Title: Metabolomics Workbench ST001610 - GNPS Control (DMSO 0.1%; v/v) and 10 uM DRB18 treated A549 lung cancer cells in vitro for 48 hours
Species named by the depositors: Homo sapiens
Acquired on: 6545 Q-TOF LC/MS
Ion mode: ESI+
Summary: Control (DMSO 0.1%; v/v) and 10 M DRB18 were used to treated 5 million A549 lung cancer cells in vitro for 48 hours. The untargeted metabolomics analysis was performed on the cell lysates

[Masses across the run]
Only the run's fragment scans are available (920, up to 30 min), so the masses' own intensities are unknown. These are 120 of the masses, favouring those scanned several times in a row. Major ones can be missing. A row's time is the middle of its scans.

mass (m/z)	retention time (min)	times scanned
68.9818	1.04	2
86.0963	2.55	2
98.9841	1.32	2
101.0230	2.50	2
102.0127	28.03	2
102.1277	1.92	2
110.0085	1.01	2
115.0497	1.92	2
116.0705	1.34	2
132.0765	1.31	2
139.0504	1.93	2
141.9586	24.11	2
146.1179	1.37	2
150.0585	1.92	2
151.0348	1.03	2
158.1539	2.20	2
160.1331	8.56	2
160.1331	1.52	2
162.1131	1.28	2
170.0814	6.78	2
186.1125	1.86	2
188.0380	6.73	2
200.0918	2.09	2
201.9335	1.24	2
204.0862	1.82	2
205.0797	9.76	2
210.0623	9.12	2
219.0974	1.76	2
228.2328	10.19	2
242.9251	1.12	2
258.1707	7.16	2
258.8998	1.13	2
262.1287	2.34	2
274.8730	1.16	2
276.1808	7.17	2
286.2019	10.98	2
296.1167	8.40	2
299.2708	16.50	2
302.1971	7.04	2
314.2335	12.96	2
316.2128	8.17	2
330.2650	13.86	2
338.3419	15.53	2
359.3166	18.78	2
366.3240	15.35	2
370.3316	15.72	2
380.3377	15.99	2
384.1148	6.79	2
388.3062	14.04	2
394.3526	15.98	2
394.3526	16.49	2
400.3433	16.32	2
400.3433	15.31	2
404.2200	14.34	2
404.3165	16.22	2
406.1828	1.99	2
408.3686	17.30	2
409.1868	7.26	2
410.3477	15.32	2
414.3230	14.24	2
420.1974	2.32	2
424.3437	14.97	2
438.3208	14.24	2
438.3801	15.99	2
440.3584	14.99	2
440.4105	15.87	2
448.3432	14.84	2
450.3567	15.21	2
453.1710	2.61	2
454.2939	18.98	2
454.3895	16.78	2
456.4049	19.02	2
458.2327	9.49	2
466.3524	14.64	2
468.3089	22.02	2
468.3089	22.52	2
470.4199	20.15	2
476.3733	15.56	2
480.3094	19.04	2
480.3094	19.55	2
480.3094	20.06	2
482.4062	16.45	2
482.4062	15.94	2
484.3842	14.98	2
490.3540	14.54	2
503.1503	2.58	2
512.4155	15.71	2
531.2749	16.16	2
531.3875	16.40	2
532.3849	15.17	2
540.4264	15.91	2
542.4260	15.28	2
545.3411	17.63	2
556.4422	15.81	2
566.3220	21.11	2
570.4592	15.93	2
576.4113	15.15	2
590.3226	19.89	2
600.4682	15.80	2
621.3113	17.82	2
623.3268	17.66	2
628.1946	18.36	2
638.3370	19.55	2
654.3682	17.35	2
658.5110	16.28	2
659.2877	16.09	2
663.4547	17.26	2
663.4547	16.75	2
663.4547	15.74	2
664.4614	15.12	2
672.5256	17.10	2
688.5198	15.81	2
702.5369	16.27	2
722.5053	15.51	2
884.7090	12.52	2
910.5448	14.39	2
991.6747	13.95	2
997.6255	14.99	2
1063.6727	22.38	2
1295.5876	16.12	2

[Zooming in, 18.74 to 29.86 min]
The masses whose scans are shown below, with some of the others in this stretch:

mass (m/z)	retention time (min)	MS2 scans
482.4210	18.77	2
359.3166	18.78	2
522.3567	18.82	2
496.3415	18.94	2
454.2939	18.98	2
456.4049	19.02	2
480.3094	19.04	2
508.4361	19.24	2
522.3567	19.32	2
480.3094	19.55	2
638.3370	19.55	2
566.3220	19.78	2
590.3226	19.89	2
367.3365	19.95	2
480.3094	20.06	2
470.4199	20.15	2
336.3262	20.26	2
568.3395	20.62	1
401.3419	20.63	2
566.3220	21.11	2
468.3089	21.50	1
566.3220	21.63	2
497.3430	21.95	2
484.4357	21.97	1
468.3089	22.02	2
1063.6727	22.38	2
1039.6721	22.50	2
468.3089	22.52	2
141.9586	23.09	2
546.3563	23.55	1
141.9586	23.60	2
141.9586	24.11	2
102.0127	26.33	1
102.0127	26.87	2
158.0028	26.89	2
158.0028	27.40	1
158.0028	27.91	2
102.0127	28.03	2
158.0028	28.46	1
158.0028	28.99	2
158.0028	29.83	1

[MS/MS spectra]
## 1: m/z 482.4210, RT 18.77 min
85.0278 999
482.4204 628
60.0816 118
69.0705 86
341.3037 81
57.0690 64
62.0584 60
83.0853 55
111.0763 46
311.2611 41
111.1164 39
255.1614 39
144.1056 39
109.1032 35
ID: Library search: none. Candidate ion formulas, none certain: C29H56NO4+, score 0.76. Small ions: 85.0278 C4H5O2+, 83.0853 C6H11+, 69.0705 C5H9+, 60.0816 C3H10N+, 57.0690 C4H9+.

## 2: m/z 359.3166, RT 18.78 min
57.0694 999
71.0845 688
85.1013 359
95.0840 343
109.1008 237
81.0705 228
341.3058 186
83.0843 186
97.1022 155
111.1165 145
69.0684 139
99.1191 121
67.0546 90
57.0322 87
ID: Fragment formulas: 341.3058 C21H41O3+, 109.1008 C8H13+, 85.1013 C6H13+, 81.0705 C6H9+, 71.0845 C5H11+, 57.0694 C4H9+. MG 18:0, C21H42O4, [M+H]+ (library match). Belongs to monoacylglycerol.

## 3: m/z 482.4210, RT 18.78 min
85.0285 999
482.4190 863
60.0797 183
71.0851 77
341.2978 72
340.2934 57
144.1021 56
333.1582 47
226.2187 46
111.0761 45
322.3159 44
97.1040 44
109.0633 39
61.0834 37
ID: Fragments: 144.1021 C7H14NO2+, 85.0285 C4H5O2+, 71.0851 C5H11+. [M+H]+ of CAR 22:1, C29H55NO4 (rule-based lipid annotation). Double-bond position and branching are not determined.

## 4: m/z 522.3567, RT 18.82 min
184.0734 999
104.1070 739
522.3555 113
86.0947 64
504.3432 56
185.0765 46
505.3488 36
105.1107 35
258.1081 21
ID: Assigned product ions: 504.3432 C26H51NO6P+, 184.0734 C5H15NO4P+, 104.1070 C5H14NO+. [M+H]+ of LPC 18:1, C26H52NO7P (rule-based lipid annotation).

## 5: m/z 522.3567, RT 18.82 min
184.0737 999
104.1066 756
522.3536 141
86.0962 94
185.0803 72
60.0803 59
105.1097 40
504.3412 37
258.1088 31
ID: Fragments: 184.0737 C5H15NO4P+, 104.1066 C5H14NO+, 86.0962 C5H12N+. LPC 18:1, C26H52NO7P, [M+H]+; lysophosphatidylcholine by its class-specific fragments.

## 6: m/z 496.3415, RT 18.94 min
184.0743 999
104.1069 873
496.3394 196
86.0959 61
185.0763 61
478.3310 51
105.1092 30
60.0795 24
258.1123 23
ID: Fragments: 478.3310 C24H49NO6P+, 104.1069 C5H14NO+, 86.0959 C5H12N+. Lipid: LPC 16:0 (C24H50NO7P, [M+H]+).

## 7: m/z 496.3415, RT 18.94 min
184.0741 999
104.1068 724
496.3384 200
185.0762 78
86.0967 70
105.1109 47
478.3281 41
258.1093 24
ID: Peaks explained: 184.0741 C5H15NO4P+, 104.1068 C5H14NO+, 86.0967 C5H12N+. Level 3: LPC 16:0 | C24H50NO7P | [M+H]+.

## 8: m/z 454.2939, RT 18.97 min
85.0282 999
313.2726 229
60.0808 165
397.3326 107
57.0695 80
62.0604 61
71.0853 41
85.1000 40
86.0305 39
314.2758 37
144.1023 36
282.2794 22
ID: Fragments: 313.2726 C19H37O3+, 85.0282 C4H5O2+. Probably LPE 16:0, C21H44NO7P, as [M+H]+.

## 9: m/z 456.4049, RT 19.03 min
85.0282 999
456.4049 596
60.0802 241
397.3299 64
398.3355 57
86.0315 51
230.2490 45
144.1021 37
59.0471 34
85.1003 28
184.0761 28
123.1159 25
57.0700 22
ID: Peaks explained: 85.0282 C4H5O2+, 60.0802 C3H10N+. Fragments are those of a acylcarnitine. Mass fits CAR 20:0, C27H53NO4, as [M+H]+. The spectrum gives chain length, not branching or attachment site.

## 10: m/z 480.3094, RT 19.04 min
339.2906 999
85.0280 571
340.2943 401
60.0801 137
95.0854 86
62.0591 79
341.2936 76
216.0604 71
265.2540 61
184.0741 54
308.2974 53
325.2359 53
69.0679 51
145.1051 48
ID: Peaks explained: 339.2906 C21H39O3+, 95.0854 C7H11+, 85.0280 C4H5O2+, 60.0801 C3H10N+. The ion is C23H47NO7P+. Class: Glycerophospholipids.

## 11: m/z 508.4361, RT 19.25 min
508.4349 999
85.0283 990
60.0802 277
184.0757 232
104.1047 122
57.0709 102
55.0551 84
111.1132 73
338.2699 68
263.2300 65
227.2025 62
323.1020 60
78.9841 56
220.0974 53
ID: Assigned ions: 85.0283 C4H5O2+, 60.0802 C3H10N+. Probably CAR 24:2, C31H57NO4, as [M+H]+.

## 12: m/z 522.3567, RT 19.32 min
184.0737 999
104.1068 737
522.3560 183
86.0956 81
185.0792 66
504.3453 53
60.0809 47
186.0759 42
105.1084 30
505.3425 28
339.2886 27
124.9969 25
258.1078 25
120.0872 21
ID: Fragment formulas: 504.3453 C26H51NO6P+, 184.0737 C5H15NO4P+, 104.1068 C5H14NO+, 86.0956 C5H12N+. [M+H]+ of LPC 18:1, C26H52NO7P (rule-based lipid annotation).

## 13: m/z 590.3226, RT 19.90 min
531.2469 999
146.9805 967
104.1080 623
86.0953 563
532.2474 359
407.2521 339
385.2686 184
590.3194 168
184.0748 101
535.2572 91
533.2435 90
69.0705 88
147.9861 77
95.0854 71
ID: Assigned product ions: 531.2469 C27H41NaO7P+, 407.2521 C18H41NaO6P+, 184.0748 C12H10NO+, 86.0953 C5H12N+. A weak lead: LPC 22:6, C30H50NO7P, [M+Na]+.

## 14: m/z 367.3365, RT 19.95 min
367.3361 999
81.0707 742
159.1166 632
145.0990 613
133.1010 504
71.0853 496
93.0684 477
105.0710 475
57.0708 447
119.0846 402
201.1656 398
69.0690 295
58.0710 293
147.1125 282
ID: Assigned product ions: 159.1166 C12H15+, 133.1010 C10H13+, 81.0707 C6H9+. The ion is C27H43+.

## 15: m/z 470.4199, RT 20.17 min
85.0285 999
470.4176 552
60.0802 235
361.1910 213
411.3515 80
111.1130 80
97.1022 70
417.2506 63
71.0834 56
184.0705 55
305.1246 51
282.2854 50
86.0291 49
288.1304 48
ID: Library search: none. Candidate ion formulas, none certain: C28H56NO4+, score 0.23. Small ions: 85.0285 C4H5O2+, 60.0802 C3H10N+.

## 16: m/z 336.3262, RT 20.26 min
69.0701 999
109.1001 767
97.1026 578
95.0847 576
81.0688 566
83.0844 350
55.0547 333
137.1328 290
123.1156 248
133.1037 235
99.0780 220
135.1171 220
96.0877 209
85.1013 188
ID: Assigned product ions: 109.1001 C8H13+, 95.0847 C7H11+, 69.0701 C5H9+. A weak lead: FA 22:2 amide, C22H41NO, [M+H]+.

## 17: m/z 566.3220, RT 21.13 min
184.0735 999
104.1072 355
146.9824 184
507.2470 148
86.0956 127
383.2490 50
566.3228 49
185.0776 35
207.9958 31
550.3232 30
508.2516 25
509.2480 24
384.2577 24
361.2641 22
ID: Assigned product ions: 507.2470 C25H41NaO7P+, 146.9824 C2H5NaO4P+, 104.1072 C5H14NO+. The ion is C28H50NNaO7P+.

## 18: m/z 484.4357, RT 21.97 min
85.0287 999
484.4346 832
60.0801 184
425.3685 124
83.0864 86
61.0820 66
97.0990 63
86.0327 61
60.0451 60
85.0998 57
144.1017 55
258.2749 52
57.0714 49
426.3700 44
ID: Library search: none. Candidate ion formulas, none certain: C29H58NO4+, score 0.75. If right, neutral C29H57NO4, [M+H]+. Assuming C29H58NO4+: assigned product ions: 85.0287 C4H5O2+, 83.0864 C6H11+, 60.0801 C3H10N+, 60.0451 C2H6NO+.

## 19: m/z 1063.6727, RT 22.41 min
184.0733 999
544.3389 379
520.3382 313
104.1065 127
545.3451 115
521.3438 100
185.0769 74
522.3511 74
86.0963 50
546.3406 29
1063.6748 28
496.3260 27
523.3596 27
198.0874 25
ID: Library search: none. No confident formula. Small ions: 104.1065 C5H14NO+, 86.0963 C5H12N+.

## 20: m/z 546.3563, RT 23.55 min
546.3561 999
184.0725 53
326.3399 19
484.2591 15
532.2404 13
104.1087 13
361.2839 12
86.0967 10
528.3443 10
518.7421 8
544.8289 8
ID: Fragment formulas: 326.3399 C21H44NO+, 184.0725 C5H15NO4P+. Probably LPC 20:3, C28H52NO7P, as [M+H]+.

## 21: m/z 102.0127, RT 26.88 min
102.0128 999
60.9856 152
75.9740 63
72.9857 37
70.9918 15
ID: Reads as inorganic or metal-containing ion.

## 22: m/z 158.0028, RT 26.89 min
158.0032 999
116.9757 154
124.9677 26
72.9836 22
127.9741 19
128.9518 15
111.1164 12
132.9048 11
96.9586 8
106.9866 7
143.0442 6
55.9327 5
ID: Reads as inorganic or metal-containing ion.

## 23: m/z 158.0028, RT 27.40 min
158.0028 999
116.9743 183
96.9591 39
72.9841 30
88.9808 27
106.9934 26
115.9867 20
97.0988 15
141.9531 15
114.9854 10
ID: Reads as inorganic or metal-containing ion.

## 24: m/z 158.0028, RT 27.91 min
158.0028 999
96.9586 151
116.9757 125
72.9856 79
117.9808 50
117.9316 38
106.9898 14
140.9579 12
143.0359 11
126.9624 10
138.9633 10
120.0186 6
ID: Reads as inorganic or metal-containing ion.

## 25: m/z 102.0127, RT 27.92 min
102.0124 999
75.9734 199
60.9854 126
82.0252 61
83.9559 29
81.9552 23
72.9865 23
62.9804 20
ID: Reads as inorganic or metal-containing ion.

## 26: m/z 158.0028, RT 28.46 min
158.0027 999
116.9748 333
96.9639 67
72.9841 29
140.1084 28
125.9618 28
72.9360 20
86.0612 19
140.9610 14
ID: Reads as inorganic or metal-containing ion.

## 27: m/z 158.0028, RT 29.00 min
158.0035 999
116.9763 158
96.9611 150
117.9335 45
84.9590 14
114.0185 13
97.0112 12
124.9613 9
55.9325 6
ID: Reads as inorganic or metal-containing ion. A better scan would help confirm this.

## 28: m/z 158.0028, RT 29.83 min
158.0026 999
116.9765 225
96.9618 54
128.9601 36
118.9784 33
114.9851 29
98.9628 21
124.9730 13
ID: Reads as inorganic or metal-containing ion.

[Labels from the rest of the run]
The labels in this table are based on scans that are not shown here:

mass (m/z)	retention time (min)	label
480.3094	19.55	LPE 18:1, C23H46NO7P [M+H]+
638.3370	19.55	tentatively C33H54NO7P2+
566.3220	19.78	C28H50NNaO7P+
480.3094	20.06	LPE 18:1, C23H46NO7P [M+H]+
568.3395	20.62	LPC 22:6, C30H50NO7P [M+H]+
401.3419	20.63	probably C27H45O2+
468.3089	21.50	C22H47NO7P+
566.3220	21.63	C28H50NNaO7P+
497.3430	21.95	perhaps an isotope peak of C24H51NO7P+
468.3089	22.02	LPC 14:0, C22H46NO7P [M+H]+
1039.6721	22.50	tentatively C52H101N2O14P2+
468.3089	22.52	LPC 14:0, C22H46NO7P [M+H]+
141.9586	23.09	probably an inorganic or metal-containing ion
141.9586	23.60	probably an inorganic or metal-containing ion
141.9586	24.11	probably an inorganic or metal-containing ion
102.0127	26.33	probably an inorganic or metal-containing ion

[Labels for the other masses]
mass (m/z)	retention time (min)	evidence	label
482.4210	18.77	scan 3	CAR 22:1, C29H55NO4 [M+H]+
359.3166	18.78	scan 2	putatively MG 18:0, C21H42O4 [M+H]+
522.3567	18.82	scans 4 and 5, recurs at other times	LPC 18:1, C26H52NO7P [M+H]+ (perhaps background, or a peak's tail)
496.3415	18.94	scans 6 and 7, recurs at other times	LPC 16:0, C24H50NO7P [M+H]+ (perhaps background, or a peak's tail)
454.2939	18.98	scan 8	likely LPE 16:0, C21H44NO7P [M+H]+
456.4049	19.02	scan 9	CAR 20:0, C27H53NO4 [M+H]+
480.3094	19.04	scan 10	C23H47NO7P+
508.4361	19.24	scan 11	likely CAR 24:2, C31H57NO4 [M+H]+
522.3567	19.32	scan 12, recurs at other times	LPC 18:1, C26H52NO7P [M+H]+ (perhaps background, or a peak's tail)
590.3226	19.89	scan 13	tentatively LPC 22:6, C30H50NO7P [M+Na]+
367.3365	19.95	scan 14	probably C27H43+
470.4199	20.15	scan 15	unknown
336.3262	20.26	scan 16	tentatively FA 22:2 amide, C22H41NO [M+H]+, usually a lab contaminant
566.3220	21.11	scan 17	C28H50NNaO7P+
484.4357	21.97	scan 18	unknown
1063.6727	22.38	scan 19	unknown
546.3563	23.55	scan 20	likely LPC 20:3, C28H52NO7P [M+H]+
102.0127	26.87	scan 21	probably an inorganic or metal-containing ion
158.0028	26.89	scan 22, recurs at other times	probably an inorganic or metal-containing ion (perhaps background, or a peak's tail)
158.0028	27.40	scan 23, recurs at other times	probably an inorganic or metal-containing ion (perhaps background, or a peak's tail)
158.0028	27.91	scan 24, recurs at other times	probably an inorganic or metal-containing ion (perhaps background, or a peak's tail)
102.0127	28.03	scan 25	probably an inorganic or metal-containing ion
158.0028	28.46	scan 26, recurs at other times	probably an inorganic or metal-containing ion (perhaps background, or a peak's tail)
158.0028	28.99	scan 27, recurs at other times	probably an inorganic or metal-containing ion (perhaps background, or a peak's tail)
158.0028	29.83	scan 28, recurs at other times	probably an inorganic or metal-containing ion (perhaps background, or a peak's tail)